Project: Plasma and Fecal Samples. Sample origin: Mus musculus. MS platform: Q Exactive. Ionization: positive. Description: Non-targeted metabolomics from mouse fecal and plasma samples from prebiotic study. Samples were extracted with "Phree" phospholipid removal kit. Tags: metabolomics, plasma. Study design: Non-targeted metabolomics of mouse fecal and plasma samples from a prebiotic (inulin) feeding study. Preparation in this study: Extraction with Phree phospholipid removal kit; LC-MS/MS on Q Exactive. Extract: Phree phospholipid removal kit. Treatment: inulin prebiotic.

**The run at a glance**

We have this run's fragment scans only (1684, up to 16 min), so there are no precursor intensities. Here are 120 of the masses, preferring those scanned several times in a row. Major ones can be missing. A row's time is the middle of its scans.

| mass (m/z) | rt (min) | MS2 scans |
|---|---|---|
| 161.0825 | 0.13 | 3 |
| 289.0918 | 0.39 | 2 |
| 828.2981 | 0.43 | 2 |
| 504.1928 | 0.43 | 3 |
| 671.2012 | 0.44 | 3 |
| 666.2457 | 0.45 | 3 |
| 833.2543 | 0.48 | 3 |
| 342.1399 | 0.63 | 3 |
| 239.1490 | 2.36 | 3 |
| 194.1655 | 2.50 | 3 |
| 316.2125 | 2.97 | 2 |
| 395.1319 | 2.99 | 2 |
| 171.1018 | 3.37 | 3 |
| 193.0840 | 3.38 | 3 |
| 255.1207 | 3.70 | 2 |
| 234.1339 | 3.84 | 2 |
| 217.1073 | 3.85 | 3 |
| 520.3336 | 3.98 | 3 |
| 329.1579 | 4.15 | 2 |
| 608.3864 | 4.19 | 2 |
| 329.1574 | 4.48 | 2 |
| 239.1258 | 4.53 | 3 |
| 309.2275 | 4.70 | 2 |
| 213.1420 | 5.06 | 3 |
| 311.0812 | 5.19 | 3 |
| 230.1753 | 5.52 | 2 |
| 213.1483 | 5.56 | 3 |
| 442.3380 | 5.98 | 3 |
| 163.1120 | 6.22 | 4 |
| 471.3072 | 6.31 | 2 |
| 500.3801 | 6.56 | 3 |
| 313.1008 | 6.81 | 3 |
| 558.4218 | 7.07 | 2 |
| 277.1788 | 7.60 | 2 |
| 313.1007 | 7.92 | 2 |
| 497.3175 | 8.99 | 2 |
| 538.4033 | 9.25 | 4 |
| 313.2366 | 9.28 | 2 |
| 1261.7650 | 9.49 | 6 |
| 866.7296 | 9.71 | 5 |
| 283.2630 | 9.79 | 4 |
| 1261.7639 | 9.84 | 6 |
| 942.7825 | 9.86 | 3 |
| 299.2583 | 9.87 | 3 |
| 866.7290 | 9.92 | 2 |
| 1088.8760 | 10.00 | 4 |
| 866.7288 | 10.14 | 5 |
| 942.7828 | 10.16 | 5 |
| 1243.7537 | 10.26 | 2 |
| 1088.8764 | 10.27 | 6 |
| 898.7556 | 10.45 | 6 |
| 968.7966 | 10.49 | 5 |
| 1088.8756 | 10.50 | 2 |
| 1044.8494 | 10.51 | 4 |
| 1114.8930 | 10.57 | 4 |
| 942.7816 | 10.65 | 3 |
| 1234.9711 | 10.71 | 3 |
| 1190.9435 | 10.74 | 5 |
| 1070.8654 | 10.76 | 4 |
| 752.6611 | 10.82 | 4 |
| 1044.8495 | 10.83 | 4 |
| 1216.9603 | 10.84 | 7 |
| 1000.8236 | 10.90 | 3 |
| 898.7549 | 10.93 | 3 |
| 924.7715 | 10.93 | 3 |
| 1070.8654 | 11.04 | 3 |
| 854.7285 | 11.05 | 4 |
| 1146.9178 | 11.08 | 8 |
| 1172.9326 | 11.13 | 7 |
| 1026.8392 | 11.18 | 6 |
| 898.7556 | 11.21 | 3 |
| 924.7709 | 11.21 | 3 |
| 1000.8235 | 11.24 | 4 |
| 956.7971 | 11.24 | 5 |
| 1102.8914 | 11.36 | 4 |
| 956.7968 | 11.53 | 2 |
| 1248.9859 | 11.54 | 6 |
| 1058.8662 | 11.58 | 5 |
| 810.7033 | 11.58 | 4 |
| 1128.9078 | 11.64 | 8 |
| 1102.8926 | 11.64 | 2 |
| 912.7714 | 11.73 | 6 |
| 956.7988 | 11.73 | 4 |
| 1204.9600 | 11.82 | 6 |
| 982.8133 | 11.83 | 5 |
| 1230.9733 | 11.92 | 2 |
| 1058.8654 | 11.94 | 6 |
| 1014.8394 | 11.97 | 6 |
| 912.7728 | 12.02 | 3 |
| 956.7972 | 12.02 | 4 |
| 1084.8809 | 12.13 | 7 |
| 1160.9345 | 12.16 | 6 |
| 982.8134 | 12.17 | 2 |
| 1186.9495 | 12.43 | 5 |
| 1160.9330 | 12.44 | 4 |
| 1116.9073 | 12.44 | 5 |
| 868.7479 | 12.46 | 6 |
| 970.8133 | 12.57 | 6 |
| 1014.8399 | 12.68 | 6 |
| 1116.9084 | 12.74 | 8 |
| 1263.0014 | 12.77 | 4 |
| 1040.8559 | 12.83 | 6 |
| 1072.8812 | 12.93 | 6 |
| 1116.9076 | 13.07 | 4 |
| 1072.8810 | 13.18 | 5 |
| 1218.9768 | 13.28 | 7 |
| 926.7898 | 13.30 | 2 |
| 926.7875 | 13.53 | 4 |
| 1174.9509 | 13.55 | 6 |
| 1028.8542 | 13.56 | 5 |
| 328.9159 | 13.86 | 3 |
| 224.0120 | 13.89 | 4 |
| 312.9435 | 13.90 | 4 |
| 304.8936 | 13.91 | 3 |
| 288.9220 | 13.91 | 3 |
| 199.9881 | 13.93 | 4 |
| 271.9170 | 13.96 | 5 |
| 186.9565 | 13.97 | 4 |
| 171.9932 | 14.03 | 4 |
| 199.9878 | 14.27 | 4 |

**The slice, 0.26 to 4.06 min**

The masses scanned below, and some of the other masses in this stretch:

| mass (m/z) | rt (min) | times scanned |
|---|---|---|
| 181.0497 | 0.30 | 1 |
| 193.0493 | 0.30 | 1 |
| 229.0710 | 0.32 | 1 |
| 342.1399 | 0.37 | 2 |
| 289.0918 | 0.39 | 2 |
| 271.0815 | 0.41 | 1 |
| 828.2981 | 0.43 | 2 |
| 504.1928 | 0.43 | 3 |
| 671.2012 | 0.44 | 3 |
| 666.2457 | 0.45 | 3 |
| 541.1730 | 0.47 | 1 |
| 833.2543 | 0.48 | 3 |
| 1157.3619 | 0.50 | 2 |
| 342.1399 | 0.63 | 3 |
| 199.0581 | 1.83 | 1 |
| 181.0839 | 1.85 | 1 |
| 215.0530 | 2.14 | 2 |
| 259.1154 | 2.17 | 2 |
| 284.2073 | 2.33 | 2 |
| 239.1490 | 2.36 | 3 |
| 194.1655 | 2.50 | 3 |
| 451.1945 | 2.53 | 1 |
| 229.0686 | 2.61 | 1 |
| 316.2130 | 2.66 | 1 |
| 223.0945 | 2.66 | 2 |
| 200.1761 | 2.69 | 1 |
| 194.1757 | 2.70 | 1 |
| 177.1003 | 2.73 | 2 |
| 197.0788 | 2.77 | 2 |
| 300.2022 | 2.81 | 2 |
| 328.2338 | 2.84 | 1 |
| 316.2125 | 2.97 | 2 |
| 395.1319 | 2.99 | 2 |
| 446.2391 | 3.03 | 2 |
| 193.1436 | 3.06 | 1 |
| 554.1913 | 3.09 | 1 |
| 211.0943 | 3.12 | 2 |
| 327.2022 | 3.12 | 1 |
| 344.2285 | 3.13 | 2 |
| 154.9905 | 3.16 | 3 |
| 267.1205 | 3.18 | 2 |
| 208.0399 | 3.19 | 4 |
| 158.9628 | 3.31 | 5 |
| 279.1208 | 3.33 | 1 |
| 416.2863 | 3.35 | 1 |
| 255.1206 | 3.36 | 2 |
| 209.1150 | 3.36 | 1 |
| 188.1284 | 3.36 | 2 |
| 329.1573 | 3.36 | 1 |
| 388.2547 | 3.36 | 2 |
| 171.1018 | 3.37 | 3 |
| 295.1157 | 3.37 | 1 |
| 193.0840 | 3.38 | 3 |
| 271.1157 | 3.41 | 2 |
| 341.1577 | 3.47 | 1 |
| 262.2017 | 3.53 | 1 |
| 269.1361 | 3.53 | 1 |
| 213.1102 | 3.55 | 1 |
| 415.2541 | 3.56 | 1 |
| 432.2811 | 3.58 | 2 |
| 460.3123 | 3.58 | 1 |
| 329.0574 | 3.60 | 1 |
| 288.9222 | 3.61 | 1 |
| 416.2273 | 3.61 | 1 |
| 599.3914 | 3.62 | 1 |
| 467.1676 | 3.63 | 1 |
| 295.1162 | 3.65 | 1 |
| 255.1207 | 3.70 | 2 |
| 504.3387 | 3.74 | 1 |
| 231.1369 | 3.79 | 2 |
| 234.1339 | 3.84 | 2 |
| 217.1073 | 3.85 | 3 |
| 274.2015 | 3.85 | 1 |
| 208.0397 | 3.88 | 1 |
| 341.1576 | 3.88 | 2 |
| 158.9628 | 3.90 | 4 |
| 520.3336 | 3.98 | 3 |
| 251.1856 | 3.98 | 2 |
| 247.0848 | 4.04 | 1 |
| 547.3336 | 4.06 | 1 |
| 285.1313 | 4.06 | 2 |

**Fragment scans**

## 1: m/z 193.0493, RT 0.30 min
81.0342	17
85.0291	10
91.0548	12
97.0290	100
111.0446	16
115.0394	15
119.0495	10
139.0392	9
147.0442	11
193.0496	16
Best ion formula, uncertain: C10H9O4+. Confidence 0.85.
Assigned peaks:
- 193.0496 C10H9O4+ (precursor)
- 147.0442 C9H7O2+ (loss of CH2O2)
- 139.0392 C7H7O3+ (loss of C3H2O)
- 119.0495 C8H7O+ (loss of C2H2O3)
- 111.0446 C6H7O2+ (loss of C4H2O2)
- 97.0290 C5H5O2+ (loss of C5H4O2)
- 91.0548 C7H7+ (loss of C3H2O4)
- 85.0291 C4H5O2+ (loss of C6H4O2)
- 81.0342 C5H5O+ (loss of C5H4O3)

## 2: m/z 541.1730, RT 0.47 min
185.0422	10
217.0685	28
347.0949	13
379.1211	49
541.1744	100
Ion C19H34NaO16+, likely [M+Na]+ of C19H34O16; structure open. Confidence 0.77. Class: Organooxygen compounds.
Assigned peaks:
- 541.1744 C19H34NaO16+ (precursor)
- 379.1211 C13H24NaO11+ (loss of C6H10O5)
- 347.0949 C12H20NaO10+ (loss of C7H14O6)
- 217.0685 C7H14NaO6+
- 185.0422 C6H10NaO5+

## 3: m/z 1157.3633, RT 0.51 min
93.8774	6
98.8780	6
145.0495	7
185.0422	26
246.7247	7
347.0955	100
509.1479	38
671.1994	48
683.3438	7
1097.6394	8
By mass alone: 145.0495 C6H9O4+.

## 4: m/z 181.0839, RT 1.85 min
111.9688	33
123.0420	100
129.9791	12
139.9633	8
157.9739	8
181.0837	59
Best ion formula, uncertain: C8H14NaO3+. Confidence 0.63.
Structure candidates for C8H14O3 [M+Na]+, most likely first:
- 1-hydroxypropyl 2-methylbut-2-enoate, CC=C(C)C(=O)OC(O)CC, p=33%
- 1-hydroxypropyl 3-methylbut-2-enoate, CCC(O)OC(=O)C=C(C)C, p=17%
- other, p=50%
Assigned peaks:
- 181.0837 C8H14NaO3+ (precursor)
- 123.0420 C5H8NaO2+ (loss of C3H6O)

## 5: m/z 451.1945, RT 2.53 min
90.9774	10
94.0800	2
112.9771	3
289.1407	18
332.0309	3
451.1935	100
Best ion formula, uncertain: C21H32NaO9+.

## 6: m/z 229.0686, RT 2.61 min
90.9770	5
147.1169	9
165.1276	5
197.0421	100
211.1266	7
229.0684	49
Mass differences fit CH4O to 197.0421. Tentative formulas, best first: C14H13OS+ 0.86. If right, neutral C14H12OS, [M+H]+.

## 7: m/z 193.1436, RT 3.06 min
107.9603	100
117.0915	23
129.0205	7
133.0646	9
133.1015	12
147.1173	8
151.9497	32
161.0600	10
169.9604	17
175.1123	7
Best ion formula, uncertain: C9H21O4+. The call may need more than this one scan. Much of the strong signal is not assigned to this ion.

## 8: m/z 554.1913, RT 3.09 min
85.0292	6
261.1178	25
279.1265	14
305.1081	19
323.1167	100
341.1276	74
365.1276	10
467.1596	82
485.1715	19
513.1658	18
Tentative formulas, best first: C22H38NO11P2+ 0.09.

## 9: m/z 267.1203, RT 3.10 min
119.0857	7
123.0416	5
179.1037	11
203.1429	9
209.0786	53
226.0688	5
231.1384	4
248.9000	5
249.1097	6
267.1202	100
Best ion formula, uncertain: C12H20NaO5+. Confidence 0.71.
Assigned peaks:
- 267.1202 C12H20NaO5+ (precursor)
- 249.1097 C12H18NaO4+ (loss of H2O)
- 209.0786 C9H14NaO4+ (loss of C3H6O)
- 179.1037 C9H16NaO2+ (loss of C3H4O3)
- 123.0416 C5H8NaO2+ (loss of C7H12O3)
- 119.0857 C9H11+

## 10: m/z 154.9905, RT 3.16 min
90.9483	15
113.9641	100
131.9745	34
Reads as inorganic or metal-containing ion. Confidence 0.80.

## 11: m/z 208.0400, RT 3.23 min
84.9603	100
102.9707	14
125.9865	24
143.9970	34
Probably not a sample metabolite as such: calcium adduct ion, CaC7H10N3O2+. Confidence 0.80.

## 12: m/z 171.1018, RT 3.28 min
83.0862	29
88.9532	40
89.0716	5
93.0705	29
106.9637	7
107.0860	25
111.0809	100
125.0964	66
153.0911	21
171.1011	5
Ion C9H15O3+, likely [M+H]+ of C9H14O3; structure open. Confidence 0.86.
Assigned peaks:
- 171.1011 C9H15O3+ (precursor)
- 153.0911 C9H13O2+ (loss of H2O)
- 125.0964 C8H13O+ (loss of CH2O2)
- 111.0809 C7H11O+ (loss of C2H4O2)
- 107.0860 C8H11+ (loss of CH2O2 + H2O)
- 93.0705 C7H9+ (loss of C2H6O3)
- 83.0862 C6H11+ (loss of C3H4O3)

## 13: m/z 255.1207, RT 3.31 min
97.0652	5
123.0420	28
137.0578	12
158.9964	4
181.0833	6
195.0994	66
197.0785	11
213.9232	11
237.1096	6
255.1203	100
Best ion formula, uncertain: C11H20NaO5+. Confidence 0.77.
Assigned peaks:
- 255.1203 C11H20NaO5+ (precursor)
- 237.1096 C11H18NaO4+ (loss of H2O)
- 197.0785 C8H14NaO4+ (loss of C3H6O)
- 195.0994 C9H16NaO3+ (loss of C2H4O2)
- 181.0833 C8H14NaO3+ (loss of C3H6O2)
- 137.0578 C6H10NaO2+ (loss of C5H10O3)
- 123.0420 C5H8NaO2+ (loss of C6H12O3)
- 97.0652 C6H9O+ (loss of C5H11NaO4)

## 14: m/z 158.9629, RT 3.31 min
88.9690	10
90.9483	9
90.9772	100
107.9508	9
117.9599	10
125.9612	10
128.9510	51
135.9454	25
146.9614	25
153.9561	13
Reads as salt cluster ion. Confidence 0.80.

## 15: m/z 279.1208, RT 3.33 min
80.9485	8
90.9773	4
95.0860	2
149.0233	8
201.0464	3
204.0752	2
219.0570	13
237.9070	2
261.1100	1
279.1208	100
Mass differences fit H2O to 261.1100. By mass alone: 95.0860 C7H11+.

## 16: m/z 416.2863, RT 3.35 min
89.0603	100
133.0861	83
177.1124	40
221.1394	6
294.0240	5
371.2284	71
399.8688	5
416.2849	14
Ion C18H42NO9+, likely [M+NH4]+ of C18H38O9; structure open. Confidence 0.83. Class: Organooxygen compounds.
Structure candidates for C18H38O9 [M+NH4]+, most likely first:
- 3,6,9,12,15,18,21,24-octaoxahexacosan-1-ol, CCOCCOCCOCCOCCOCCOCCOCCOCCO, p=40%
- other, p=60%
Assigned peaks:
- 416.2849 C18H42NO9+ (precursor)
- 371.2284 C16H35O9+ (loss of C2H7N)
- 221.1394 C10H21O5+
- 177.1124 C8H17O4+
- 133.0861 C6H13O3+
- 89.0603 C4H9O2+

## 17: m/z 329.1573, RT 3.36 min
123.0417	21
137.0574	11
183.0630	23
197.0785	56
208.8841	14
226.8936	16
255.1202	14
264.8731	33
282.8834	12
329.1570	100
Best ion formula, uncertain: C14H26NaO7+. Another ion of the same compound would help confirm this. Confidence 0.69.
Assigned peaks:
- 329.1570 C14H26NaO7+ (precursor)
- 255.1202 C11H20NaO5+ (loss of C3H6O2)
- 197.0785 C8H14NaO4+ (loss of C6H12O3)
- 183.0630 C7H12NaO4+ (loss of C7H14O3)
- 137.0574 C6H10NaO2+ (loss of C8H16O5)
- 123.0417 C5H8NaO2+

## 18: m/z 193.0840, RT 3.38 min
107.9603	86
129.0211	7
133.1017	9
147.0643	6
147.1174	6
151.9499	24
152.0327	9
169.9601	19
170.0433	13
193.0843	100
Appears at about the same time as scan 12, and together they fit one molecule, C9H14O3, as [M+H]+ there and [M+Na]+ here. The ion is then C9H14NaO3+.

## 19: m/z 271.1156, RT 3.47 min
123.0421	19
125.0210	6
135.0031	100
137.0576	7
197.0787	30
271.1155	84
Best ion formula, uncertain: C11H20NaO6+. Another ion of the same compound would help confirm this.

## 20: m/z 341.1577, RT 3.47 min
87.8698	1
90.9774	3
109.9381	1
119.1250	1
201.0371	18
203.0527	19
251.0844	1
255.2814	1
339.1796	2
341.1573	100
Best ion formula, uncertain: C15H26NaO7+. Confidence 0.69.
Assigned peaks:
- 341.1573 C15H26NaO7+ (precursor)
- 203.0527 C6H12NaO6+ (loss of C9H14O)
- 201.0371 C6H10NaO6+ (loss of C9H16O)

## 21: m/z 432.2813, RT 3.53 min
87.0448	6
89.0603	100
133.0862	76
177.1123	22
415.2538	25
Likely Nonaethylene glycol, OCCOCCOCCOCCOCCOCCOCCOCCOCCO (C18H38O10, [M+NH4]+). Confidence 0.88. Class: Organooxygen compounds.
Structure candidates for C18H38O10 [M+NH4]+, most likely first:
- Nonaethylene glycol, OCCOCCOCCOCCOCCOCCOCCOCCOCCO, p=88%
- other, p=12%
Assigned peaks:
- 415.2538 C18H39O10+ (loss of NH3)
- 177.1123 C8H17O4+ (piece *CCOCCOCCOCCO)
- 133.0862 C6H13O3+ (piece *CCOCCOCCO)
- 89.0603 C4H9O2+ (piece *CCOCCO)
- 87.0448 C4H7O2+

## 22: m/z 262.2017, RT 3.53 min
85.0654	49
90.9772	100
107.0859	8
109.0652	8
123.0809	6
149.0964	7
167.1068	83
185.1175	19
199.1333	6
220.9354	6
Ion C13H28NO4+, likely [M+NH4]+ of C13H24O4; structure open. Confidence 0.86.
Assigned peaks:
- 199.1333 C11H19O3+
- 185.1175 C10H17O3+
- 167.1068 C10H15O2+
- 149.0964 C10H13O+
- 123.0809 C8H11O+
- 109.0652 C7H9O+
- 107.0859 C8H11+
- 85.0654 C5H9O+ (loss of C8H19NO3)

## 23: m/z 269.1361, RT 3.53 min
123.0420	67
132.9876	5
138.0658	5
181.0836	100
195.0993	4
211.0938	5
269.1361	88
Best ion formula, uncertain: C12H22NaO5+. Confidence 0.67.
Assigned peaks:
- 269.1361 C12H22NaO5+ (precursor)
- 211.0938 C9H16NaO4+ (loss of C3H6O)
- 195.0993 C9H16NaO3+ (loss of C3H6O2)
- 181.0836 C8H14NaO3+ (loss of C4H8O2)
- 123.0420 C5H8NaO2+ (loss of C7H14O3)

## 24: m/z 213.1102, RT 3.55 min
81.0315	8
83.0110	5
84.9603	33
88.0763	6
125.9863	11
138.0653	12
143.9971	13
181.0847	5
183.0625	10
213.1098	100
Best ion formula, uncertain: C9H18NaO4+. The call may need more than this one scan.

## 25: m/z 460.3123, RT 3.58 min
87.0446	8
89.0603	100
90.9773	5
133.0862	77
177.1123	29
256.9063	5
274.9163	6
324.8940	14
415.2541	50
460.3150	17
Tentatively PEG-10EO, CCOCCOCCOCCOCCOCCOCCOCCOCCOCCO (C20H42O10, [M+NH4]+). Confidence 0.53. Class: Organooxygen compounds.
Structure candidates for C20H42O10 [M+NH4]+, most likely first:
- PEG-10EO, CCOCCOCCOCCOCCOCCOCCOCCOCCOCCO, p=53%
- other, p=47%
Assigned peaks:
- 460.3150 C20H46NO10+ (precursor)
- 415.2541 C18H39O10+ (loss of C2H7N)
- 177.1123 C8H17O4+
- 133.0862 C6H13O3+
- 89.0603 C4H9O2+
- 87.0446 C4H7O2+

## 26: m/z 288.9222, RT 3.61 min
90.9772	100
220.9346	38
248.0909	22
Reads as inorganic or metal-containing ion. Confidence 0.65.

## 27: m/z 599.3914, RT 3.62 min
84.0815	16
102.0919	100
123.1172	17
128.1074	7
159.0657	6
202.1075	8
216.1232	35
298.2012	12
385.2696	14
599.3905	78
By mass alone: 159.0657 C7H11O4+, 128.1074 C7H14NO+, 123.1172 C9H15+, 102.0919 C5H12NO+. Tentative formulas, best first: C31H55N2O9+ 0.40.

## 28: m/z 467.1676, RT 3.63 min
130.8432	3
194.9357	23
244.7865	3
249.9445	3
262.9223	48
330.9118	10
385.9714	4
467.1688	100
Best ion formula, uncertain: C21H32KO9+. Another ion of the same compound would help confirm this.

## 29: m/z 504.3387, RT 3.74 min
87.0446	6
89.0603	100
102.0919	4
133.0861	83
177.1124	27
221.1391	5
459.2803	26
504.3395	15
Tentatively CCOCCOCCOCCOCCOCCOCCOCCOCCOCCOCCO (C22H46O11, [M+NH4]+). Confidence 0.64. Class: Organooxygen compounds.
Structure candidates for C22H46O11 [M+NH4]+, most likely first:
- CCOCCOCCOCCOCCOCCOCCOCCOCCOCCOCCO, p=64%
- OCCOCCOCCOCCOCCCCOCCOCCOCCOCCOCCO, p=3%
- other, p=33%
Assigned peaks:
- 504.3395 C22H50NO11+ (precursor)
- 459.2803 C20H43O11+ (loss of C2H7N)
- 221.1391 C10H21O5+
- 177.1124 C8H17O4+
- 133.0861 C6H13O3+
- 89.0603 C4H9O2+
- 87.0446 C4H7O2+

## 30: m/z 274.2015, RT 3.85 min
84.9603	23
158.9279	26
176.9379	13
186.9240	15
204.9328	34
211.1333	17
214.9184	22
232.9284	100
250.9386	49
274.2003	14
Composition C14H28NO4+; not identified further. A better scan would help confirm this. Much of the strong signal is not assigned to this ion.

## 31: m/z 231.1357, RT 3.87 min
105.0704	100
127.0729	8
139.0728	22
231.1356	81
Tentatively 2-N-[(2-methylphenyl)methyl]-1,3,5-triazine-2,4,6-triamine, Cc1ccccc1CNc1nc(N)nc(N)n1 (C11H14N6, [M+H]+). Confidence 0.51. Class: Benzene and substituted derivatives.
Structure candidates for C11H14N6 [M+H]+, most likely first:
- 2-N-[(2-methylphenyl)methyl]-1,3,5-triazine-2,4,6-triamine, Cc1ccccc1CNc1nc(N)nc(N)n1, p=51%
- 2-N-[(4-methylphenyl)methyl]-1,3,5-triazine-2,4,6-triamine, Cc1ccc(CNc2nc(N)nc(N)n2)cc1, p=4%
- other, p=45%

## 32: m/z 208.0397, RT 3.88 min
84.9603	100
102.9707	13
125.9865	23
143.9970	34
Probably not a sample metabolite as such: calcium adduct ion, CaC7H10N3O2+. Confidence 0.80.

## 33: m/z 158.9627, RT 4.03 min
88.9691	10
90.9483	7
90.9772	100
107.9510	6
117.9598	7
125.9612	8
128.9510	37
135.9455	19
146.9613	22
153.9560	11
Reads as salt cluster ion. Confidence 0.80.

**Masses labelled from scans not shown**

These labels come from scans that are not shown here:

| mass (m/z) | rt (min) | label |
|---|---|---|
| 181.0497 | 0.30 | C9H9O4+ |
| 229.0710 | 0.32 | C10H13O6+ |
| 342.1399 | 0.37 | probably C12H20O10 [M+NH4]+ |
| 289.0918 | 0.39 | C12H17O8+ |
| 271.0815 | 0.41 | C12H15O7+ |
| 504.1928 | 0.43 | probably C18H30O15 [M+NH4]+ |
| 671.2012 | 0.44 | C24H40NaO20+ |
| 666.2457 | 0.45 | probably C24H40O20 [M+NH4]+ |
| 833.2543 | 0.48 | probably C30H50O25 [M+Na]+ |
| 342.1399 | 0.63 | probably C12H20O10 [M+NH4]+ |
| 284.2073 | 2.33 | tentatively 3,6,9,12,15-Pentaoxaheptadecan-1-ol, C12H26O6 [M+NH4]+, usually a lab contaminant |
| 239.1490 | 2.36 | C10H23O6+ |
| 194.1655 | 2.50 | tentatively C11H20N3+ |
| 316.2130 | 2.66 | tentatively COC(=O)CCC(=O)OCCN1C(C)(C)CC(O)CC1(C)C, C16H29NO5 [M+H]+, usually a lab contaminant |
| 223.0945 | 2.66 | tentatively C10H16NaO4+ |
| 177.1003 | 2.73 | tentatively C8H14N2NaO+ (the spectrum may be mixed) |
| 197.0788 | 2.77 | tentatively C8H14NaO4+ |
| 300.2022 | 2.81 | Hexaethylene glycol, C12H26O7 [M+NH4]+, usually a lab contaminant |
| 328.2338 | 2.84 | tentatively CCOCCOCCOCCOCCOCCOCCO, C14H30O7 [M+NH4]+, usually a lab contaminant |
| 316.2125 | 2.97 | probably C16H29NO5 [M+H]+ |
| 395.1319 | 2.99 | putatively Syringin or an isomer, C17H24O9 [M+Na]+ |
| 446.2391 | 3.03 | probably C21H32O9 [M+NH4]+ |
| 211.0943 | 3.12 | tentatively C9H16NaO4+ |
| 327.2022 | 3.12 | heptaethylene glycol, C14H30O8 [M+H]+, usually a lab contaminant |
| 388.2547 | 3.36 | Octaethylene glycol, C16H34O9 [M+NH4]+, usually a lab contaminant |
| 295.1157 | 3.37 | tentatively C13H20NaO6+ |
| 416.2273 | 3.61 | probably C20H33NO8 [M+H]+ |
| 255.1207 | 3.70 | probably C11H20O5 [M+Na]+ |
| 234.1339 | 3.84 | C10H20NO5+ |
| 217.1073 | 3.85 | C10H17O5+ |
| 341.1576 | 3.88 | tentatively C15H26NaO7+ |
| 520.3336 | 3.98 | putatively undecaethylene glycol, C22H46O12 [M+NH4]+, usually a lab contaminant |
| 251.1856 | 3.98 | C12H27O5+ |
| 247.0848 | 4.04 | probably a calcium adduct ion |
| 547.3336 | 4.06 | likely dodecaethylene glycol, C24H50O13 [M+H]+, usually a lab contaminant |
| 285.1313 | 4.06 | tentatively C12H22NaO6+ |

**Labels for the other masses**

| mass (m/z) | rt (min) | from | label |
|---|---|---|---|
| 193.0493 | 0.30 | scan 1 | tentatively C10H9O4+ |
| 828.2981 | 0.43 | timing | probably [M+NH4]+ of the molecule that gives 833.2543 (C30H50O25) |
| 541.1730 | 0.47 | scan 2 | probably C19H34O16 [M+Na]+ |
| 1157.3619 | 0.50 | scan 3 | unknown |
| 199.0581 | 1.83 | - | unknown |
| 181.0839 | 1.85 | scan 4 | tentatively C8H14NaO3+ |
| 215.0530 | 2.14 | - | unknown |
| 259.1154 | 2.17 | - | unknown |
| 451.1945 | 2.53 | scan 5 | tentatively C21H32NaO9+ |
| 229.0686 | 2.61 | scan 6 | unknown |
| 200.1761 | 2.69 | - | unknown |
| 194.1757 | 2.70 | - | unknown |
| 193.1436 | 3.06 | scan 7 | tentatively C9H21O4+ (the spectrum may be mixed) |
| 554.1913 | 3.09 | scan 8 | unknown |
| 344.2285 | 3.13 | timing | probably [M+NH4]+ of the molecule that gives 327.2022 (heptaethylene glycol), usually a lab contaminant |
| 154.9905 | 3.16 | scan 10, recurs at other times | probably an inorganic or metal-containing ion (perhaps background, or a peak's tail) |
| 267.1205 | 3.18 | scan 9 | tentatively C12H20NaO5+ |
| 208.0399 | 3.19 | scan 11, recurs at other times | probably a calcium adduct ion (perhaps background, or a peak's tail) |
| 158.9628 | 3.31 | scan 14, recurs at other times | probably a salt cluster ion (perhaps background, or a peak's tail) |
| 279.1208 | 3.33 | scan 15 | unknown |
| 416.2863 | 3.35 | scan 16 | probably C18H38O9 [M+NH4]+, in a PEG-type series, so probably a contaminant |
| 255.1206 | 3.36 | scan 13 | tentatively C11H20NaO5+ |
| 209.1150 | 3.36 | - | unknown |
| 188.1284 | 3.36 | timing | probably [M+NH4]+ of the molecule that gives 171.1018 (C9H14O3) |
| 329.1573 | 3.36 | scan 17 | tentatively C14H26NaO7+ |
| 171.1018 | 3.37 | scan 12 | probably C9H14O3 [M+H]+ |
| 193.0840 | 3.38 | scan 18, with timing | probably [M+Na]+ of the molecule that gives 171.1018 (C9H14O3) |
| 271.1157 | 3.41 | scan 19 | tentatively C11H20NaO6+ |
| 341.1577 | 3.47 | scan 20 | tentatively C15H26NaO7+ |
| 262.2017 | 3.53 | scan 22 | probably C13H24O4 [M+NH4]+ |
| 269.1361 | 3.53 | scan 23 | tentatively C12H22NaO5+ |
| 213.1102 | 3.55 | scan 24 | tentatively C9H18NaO4+ |
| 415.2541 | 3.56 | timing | probably [M+H]+ of the molecule that gives 432.2811 (likely Nonaethylene glycol), usually a lab contaminant |
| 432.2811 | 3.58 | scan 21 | likely Nonaethylene glycol, C18H38O10 [M+NH4]+, usually a lab contaminant |
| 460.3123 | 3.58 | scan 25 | tentatively PEG-10EO, C20H42O10 [M+NH4]+, usually a lab contaminant |
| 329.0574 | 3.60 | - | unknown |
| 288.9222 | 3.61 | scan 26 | probably an inorganic or metal-containing ion |
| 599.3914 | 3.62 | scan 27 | unknown |
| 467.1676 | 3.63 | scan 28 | tentatively C21H32KO9+ |
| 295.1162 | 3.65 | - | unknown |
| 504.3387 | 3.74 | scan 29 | tentatively CCOCCOCCOCCOCCOCCOCCOCCOCCOCCOCCO, C22H46O11 [M+NH4]+, usually a lab contaminant |
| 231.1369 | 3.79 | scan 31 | tentatively 2-N-[(2-methylphenyl)methyl]-1,3,5-triazine-2,4,6-triamine, C11H14N6 [M+H]+ |
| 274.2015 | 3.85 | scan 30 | probably C14H28NO4+ (the spectrum may be mixed) |
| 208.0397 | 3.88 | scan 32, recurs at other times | probably a calcium adduct ion (perhaps background, or a peak's tail) |
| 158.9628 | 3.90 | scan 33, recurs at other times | probably a salt cluster ion (perhaps background, or a peak's tail) |

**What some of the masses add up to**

- At 0.48 min, 2 masses probably come from one molecule, C30H50O25: 833.2543 [M+Na]+ and 828.2981 [M+NH4]+.
- At 3.12 min, 2 masses probably come from one molecule, heptaethylene glycol (C14H30O8), usually a lab contaminant: 327.2022 [M+H]+ and 344.2285 [M+NH4]+.
- At 3.37 min, 3 masses probably come from one molecule, C9H14O3: 171.1018 [M+H]+, 193.0840 [M+Na]+ and 188.1284 [M+NH4]+.
- At 3.58 min, 2 masses probably come from one molecule, likely Nonaethylene glycol (C18H38O10), usually a lab contaminant: 432.2811 [M+NH4]+ and 415.2541 [M+H]+.